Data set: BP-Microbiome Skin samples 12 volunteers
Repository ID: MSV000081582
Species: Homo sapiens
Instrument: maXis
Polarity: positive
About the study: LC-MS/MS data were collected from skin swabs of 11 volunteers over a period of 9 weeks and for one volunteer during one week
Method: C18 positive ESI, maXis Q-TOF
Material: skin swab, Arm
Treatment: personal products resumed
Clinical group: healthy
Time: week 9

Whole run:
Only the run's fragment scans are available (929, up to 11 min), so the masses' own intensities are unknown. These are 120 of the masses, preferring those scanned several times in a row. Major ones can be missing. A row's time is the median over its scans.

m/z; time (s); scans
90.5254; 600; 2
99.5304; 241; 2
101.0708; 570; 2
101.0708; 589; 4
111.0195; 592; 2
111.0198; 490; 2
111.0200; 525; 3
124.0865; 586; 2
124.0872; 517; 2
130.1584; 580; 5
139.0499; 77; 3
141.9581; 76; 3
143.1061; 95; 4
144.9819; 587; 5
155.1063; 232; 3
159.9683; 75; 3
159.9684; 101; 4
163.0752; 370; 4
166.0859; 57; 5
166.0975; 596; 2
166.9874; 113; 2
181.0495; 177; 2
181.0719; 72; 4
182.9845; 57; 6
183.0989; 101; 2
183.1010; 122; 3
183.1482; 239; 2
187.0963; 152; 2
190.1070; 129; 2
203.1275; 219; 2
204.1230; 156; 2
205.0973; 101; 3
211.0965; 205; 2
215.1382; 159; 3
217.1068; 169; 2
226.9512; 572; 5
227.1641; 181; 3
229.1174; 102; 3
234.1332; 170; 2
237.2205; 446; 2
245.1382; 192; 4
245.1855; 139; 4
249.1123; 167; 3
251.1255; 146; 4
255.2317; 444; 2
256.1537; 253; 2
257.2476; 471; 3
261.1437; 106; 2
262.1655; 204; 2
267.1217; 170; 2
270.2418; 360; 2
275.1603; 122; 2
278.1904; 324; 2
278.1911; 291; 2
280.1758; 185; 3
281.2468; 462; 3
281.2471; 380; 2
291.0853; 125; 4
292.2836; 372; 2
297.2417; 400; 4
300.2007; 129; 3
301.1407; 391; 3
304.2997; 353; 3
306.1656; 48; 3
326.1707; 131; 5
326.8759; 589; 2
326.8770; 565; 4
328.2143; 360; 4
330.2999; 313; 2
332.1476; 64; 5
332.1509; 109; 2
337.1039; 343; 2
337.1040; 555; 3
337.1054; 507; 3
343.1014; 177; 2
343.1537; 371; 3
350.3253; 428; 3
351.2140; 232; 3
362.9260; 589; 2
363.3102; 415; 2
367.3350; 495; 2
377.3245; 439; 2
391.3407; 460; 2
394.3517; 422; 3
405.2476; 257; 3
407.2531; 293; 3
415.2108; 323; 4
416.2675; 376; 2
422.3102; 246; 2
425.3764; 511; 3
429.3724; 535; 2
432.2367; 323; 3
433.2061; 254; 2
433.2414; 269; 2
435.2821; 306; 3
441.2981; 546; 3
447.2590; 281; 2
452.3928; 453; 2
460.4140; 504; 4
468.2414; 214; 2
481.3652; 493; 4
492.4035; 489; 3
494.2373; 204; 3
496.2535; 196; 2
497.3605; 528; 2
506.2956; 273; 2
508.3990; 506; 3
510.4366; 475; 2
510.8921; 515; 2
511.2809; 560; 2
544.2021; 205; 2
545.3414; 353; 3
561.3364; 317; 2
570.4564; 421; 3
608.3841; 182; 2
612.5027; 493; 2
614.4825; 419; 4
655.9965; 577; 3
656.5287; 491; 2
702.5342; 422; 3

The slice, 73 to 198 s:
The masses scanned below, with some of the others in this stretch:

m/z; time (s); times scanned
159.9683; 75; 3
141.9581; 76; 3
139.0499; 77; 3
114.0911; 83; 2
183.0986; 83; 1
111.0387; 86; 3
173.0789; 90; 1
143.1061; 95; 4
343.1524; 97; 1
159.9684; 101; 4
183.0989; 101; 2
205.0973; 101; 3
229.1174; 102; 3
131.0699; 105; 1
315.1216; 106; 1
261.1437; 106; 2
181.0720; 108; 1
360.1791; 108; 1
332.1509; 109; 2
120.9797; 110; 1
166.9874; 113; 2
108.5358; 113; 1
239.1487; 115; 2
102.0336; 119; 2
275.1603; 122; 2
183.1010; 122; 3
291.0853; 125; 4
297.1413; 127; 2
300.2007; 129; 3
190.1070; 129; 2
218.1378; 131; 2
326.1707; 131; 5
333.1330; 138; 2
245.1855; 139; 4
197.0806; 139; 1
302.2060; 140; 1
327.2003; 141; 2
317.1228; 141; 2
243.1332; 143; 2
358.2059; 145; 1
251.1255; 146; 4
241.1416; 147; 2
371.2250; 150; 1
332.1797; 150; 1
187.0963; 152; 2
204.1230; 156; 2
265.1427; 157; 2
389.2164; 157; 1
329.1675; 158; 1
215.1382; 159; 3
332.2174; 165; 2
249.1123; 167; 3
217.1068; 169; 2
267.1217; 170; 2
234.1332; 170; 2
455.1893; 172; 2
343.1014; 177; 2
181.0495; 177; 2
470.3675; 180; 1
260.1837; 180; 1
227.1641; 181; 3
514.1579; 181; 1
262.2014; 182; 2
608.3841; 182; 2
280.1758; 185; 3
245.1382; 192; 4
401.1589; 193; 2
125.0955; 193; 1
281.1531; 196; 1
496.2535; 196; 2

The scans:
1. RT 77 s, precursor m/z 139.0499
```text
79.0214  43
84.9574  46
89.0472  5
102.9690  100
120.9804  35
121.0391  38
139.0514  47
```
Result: The ion is C6H7N2O2+. This scan alone may not settle the call. Some main peaks are unassigned, so the spectrum may be mixed.

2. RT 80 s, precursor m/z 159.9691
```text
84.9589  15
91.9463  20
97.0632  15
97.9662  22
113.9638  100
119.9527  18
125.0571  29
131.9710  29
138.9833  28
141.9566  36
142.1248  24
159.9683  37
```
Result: Tentative composition C4H2NO4S+. This scan alone may not settle the call.

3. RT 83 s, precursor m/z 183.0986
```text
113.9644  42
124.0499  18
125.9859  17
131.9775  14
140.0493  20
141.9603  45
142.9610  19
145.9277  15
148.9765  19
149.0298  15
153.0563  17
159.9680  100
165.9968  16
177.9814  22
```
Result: Reads as inorganic or metal-containing ion. This scan alone may not settle the call.

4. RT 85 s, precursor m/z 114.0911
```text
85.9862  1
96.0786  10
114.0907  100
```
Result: The ion is C6H12NO+. This scan alone may not settle the call.

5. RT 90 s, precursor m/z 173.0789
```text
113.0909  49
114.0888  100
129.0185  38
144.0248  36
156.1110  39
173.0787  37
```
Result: Tentative composition C6H14NaO4+. Another ion of the same compound would help confirm this. Some main peaks are unassigned, so the spectrum may be mixed.

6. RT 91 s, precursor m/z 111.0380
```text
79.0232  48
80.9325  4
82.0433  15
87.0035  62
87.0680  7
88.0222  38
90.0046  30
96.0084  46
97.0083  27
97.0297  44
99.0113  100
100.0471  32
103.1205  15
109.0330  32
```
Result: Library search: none. No formula scored well.

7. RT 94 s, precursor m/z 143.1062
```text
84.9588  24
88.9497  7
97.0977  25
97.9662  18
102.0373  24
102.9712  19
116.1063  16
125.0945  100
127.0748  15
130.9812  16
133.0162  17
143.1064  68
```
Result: The ion is C8H15O2+. This scan alone may not settle the call.

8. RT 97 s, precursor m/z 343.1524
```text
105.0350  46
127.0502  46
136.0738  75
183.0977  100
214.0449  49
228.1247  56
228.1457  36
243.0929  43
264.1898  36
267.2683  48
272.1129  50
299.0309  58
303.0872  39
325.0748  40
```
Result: Tentative composition C20H23O5+. This scan alone may not settle the call. Some main peaks are unassigned, so the spectrum may be mixed.

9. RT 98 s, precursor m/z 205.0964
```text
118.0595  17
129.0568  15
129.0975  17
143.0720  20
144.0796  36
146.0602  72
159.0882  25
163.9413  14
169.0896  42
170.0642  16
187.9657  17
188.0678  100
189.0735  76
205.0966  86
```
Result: The ion is C11H13N2O2+.

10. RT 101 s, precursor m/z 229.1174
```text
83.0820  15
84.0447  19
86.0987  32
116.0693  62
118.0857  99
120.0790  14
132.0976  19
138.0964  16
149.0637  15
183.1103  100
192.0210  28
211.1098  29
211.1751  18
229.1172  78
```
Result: Tentative composition C10H17N2O4+.

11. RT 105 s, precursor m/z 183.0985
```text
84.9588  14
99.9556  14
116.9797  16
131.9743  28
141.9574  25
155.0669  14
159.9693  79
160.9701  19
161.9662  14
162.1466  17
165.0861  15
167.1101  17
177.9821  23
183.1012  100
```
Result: Reads as inorganic or metal-containing ion. This scan alone may not settle the call.

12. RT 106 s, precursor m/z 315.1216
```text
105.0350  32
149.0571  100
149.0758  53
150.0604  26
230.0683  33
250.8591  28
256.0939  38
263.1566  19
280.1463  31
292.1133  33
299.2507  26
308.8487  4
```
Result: Tentative composition C18H19O5+. This scan alone may not settle the call. Some main peaks are unassigned, so the spectrum may be mixed.

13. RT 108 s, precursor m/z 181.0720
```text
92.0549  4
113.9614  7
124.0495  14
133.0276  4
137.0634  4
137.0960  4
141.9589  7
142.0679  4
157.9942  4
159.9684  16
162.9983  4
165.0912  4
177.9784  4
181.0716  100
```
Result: Tentative composition C7H9N4O2+. The call may need more than this one scan.

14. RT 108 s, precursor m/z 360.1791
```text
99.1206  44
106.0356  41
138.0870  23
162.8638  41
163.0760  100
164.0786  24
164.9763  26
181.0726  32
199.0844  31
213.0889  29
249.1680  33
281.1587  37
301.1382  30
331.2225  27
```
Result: Tentative composition C20H26NO5+. This scan alone may not settle the call. Some main peaks are unassigned, so the spectrum may be mixed.

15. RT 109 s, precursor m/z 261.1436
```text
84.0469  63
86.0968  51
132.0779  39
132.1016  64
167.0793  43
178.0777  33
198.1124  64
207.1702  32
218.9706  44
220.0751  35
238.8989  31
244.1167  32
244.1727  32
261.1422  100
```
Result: Tentatively gamma-Glutamylleucine, CC(C)CC(NC(=O)CCC(N)C(=O)O)C(=O)O or a related isomer (C11H20N2O5, [M+H]+).

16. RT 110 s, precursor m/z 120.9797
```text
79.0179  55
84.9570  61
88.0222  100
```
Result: Reads as inorganic or metal-containing ion. This scan alone may not settle the call.

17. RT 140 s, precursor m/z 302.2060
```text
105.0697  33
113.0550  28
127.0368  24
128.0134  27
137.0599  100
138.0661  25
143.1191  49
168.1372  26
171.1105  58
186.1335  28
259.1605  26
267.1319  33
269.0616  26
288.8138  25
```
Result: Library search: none. No formula scored well. Fragments with one fitting formula: 143.1191 C7H15N2O+.

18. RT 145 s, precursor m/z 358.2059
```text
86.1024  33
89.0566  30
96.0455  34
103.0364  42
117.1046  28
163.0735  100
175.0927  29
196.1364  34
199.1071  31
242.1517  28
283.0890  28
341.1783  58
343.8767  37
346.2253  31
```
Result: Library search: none. No formula scored well. Neutral losses: NH3 to 341.1783. Fragments with one fitting formula: 96.0455 C5H6NO+.

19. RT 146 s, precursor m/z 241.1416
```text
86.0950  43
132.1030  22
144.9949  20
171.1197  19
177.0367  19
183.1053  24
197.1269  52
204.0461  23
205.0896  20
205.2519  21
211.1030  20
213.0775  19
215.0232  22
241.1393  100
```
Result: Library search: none. No formula scored well. Fragments with one fitting formula: 132.1030 C6H14NO2+, 86.0950 C5H12N+. Possible markers: 86.0950 (leucine or isoleucine immonium).

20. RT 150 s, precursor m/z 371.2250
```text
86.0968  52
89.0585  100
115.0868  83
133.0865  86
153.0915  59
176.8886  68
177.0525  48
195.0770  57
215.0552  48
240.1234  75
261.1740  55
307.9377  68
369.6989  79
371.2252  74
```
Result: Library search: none. No formula scored well. Fragments with one fitting formula: 115.0868 C5H11N2O+, 89.0585 C4H9O2+, 86.0968 C5H12N+. Possible markers: 89.0585 (polyethylene glycol unit), 86.0968 (leucine or isoleucine immonium).

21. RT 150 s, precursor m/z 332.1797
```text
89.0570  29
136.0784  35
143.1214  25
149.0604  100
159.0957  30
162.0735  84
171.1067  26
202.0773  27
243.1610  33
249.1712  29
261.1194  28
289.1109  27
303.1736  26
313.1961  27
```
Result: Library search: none. No formula scored well.

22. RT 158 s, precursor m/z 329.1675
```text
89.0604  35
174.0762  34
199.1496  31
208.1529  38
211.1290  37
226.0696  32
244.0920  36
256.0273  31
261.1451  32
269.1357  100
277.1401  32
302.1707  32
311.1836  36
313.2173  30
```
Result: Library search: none. No formula scored well. Fragments with one fitting formula: 89.0604 C4H9O2+. Possible markers: 89.0604 (polyethylene glycol unit).

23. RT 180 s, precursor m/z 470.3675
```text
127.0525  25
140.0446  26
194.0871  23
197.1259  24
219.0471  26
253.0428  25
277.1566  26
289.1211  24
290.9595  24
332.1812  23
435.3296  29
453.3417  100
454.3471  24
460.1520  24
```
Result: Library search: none. No formula scored well. Neutral losses: NH3 to 453.3417, H2O + NH3 to 435.3296.

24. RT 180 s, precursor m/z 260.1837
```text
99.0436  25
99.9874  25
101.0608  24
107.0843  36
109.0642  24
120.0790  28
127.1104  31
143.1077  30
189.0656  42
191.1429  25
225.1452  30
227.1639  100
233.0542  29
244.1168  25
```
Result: Tentative composition C13H26NO4+. This scan alone may not settle the call.

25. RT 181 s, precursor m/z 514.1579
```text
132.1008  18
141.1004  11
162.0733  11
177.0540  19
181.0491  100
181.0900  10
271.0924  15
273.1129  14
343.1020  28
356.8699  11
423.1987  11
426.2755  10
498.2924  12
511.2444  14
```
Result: Tentative composition C22H28NO13+. This scan alone may not settle the call.
Fragment ions: 177.0540 C10H9O3+; 181.0491 C9H9O4+; 273.1129 C16H17O4+; 343.1020 C15H19O9+ (C7H9NO4 lost)

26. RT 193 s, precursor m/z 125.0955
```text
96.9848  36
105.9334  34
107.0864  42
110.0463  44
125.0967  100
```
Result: Tentative composition C8H13O+. Possibly formed in the source.

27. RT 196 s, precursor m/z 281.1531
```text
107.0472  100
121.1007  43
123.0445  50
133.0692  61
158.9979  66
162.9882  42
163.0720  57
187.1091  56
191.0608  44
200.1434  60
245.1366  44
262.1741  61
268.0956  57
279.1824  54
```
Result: Tentative composition C19H21O2+. The call may need more than this one scan. Some main peaks are unassigned, so the spectrum may be mixed.

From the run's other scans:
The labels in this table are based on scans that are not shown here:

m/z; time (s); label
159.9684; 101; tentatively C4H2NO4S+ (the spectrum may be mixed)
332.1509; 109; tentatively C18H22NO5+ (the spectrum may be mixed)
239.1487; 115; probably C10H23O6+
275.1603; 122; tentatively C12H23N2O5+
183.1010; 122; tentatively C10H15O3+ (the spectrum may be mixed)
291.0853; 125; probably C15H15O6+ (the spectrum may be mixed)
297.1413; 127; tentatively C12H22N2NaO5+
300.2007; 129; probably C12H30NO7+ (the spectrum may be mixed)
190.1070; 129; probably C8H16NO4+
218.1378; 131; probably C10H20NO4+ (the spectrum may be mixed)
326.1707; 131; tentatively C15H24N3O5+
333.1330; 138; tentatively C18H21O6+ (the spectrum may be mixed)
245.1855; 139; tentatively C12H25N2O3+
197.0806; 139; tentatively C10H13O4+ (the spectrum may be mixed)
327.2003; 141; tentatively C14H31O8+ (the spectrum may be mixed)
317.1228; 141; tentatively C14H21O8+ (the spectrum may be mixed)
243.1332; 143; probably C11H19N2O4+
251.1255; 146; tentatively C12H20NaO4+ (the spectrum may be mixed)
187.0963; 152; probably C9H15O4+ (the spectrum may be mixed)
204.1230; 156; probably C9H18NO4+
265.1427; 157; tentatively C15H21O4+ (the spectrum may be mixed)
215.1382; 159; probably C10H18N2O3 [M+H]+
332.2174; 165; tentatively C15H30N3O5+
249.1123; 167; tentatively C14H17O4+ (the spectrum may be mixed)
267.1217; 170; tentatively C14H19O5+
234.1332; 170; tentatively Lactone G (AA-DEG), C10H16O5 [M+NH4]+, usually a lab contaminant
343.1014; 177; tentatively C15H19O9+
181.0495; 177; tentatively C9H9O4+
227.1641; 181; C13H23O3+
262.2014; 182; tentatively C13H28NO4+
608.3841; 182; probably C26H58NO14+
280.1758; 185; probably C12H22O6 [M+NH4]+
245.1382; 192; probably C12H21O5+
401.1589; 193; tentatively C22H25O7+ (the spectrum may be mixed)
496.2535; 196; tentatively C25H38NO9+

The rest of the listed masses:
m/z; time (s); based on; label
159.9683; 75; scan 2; tentatively C4H2NO4S+
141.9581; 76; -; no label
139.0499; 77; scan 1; probably C6H7N2O2+ (the spectrum may be mixed)
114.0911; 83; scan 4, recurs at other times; probably C6H12NO+ (perhaps background, or a peak's tail)
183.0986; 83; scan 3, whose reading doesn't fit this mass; no label
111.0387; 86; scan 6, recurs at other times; no label (perhaps background, or a peak's tail)
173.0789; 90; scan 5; tentatively C6H14NaO4+ (the spectrum may be mixed)
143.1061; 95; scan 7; probably C8H15O2+
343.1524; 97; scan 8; tentatively C20H23O5+ (the spectrum may be mixed)
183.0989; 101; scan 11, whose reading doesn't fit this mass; no label
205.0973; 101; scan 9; probably C11H13N2O2+
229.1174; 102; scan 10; tentatively C10H17N2O4+
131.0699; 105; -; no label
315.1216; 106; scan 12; tentatively C18H19O5+ (the spectrum may be mixed)
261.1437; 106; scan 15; tentatively gamma-Glutamylleucine or an isomer, C11H20N2O5 [M+H]+
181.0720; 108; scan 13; tentatively C7H9N4O2+
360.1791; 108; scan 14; tentatively C20H26NO5+ (the spectrum may be mixed)
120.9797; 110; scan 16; probably an inorganic or metal-containing ion
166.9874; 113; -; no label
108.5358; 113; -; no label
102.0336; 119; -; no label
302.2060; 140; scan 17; no label
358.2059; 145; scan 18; no label
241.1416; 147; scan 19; no label
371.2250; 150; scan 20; no label
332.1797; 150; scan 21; no label
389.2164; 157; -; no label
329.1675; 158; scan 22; no label
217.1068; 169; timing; probably [M+H]+ of the molecule that gives 234.1332 (tentatively Lactone G (AA-DEG)), usually a lab contaminant
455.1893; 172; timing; probably [2M+Na]+ of the molecule that gives 234.1332 (tentatively Lactone G (AA-DEG)), usually a lab contaminant
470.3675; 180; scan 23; no label
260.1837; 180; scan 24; tentatively C13H26NO4+
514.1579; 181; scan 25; tentatively C22H28NO13+
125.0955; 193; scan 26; tentatively C8H13O+
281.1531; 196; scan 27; tentatively C19H21O2+ (the spectrum may be mixed)

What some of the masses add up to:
- At 170 s, 3 masses probably come from one molecule, tentatively Lactone G (AA-DEG) (C10H16O5), usually a lab contaminant: 234.1332 [M+NH4]+, 217.1068 [M+H]+ and 455.1893 [2M+Na]+.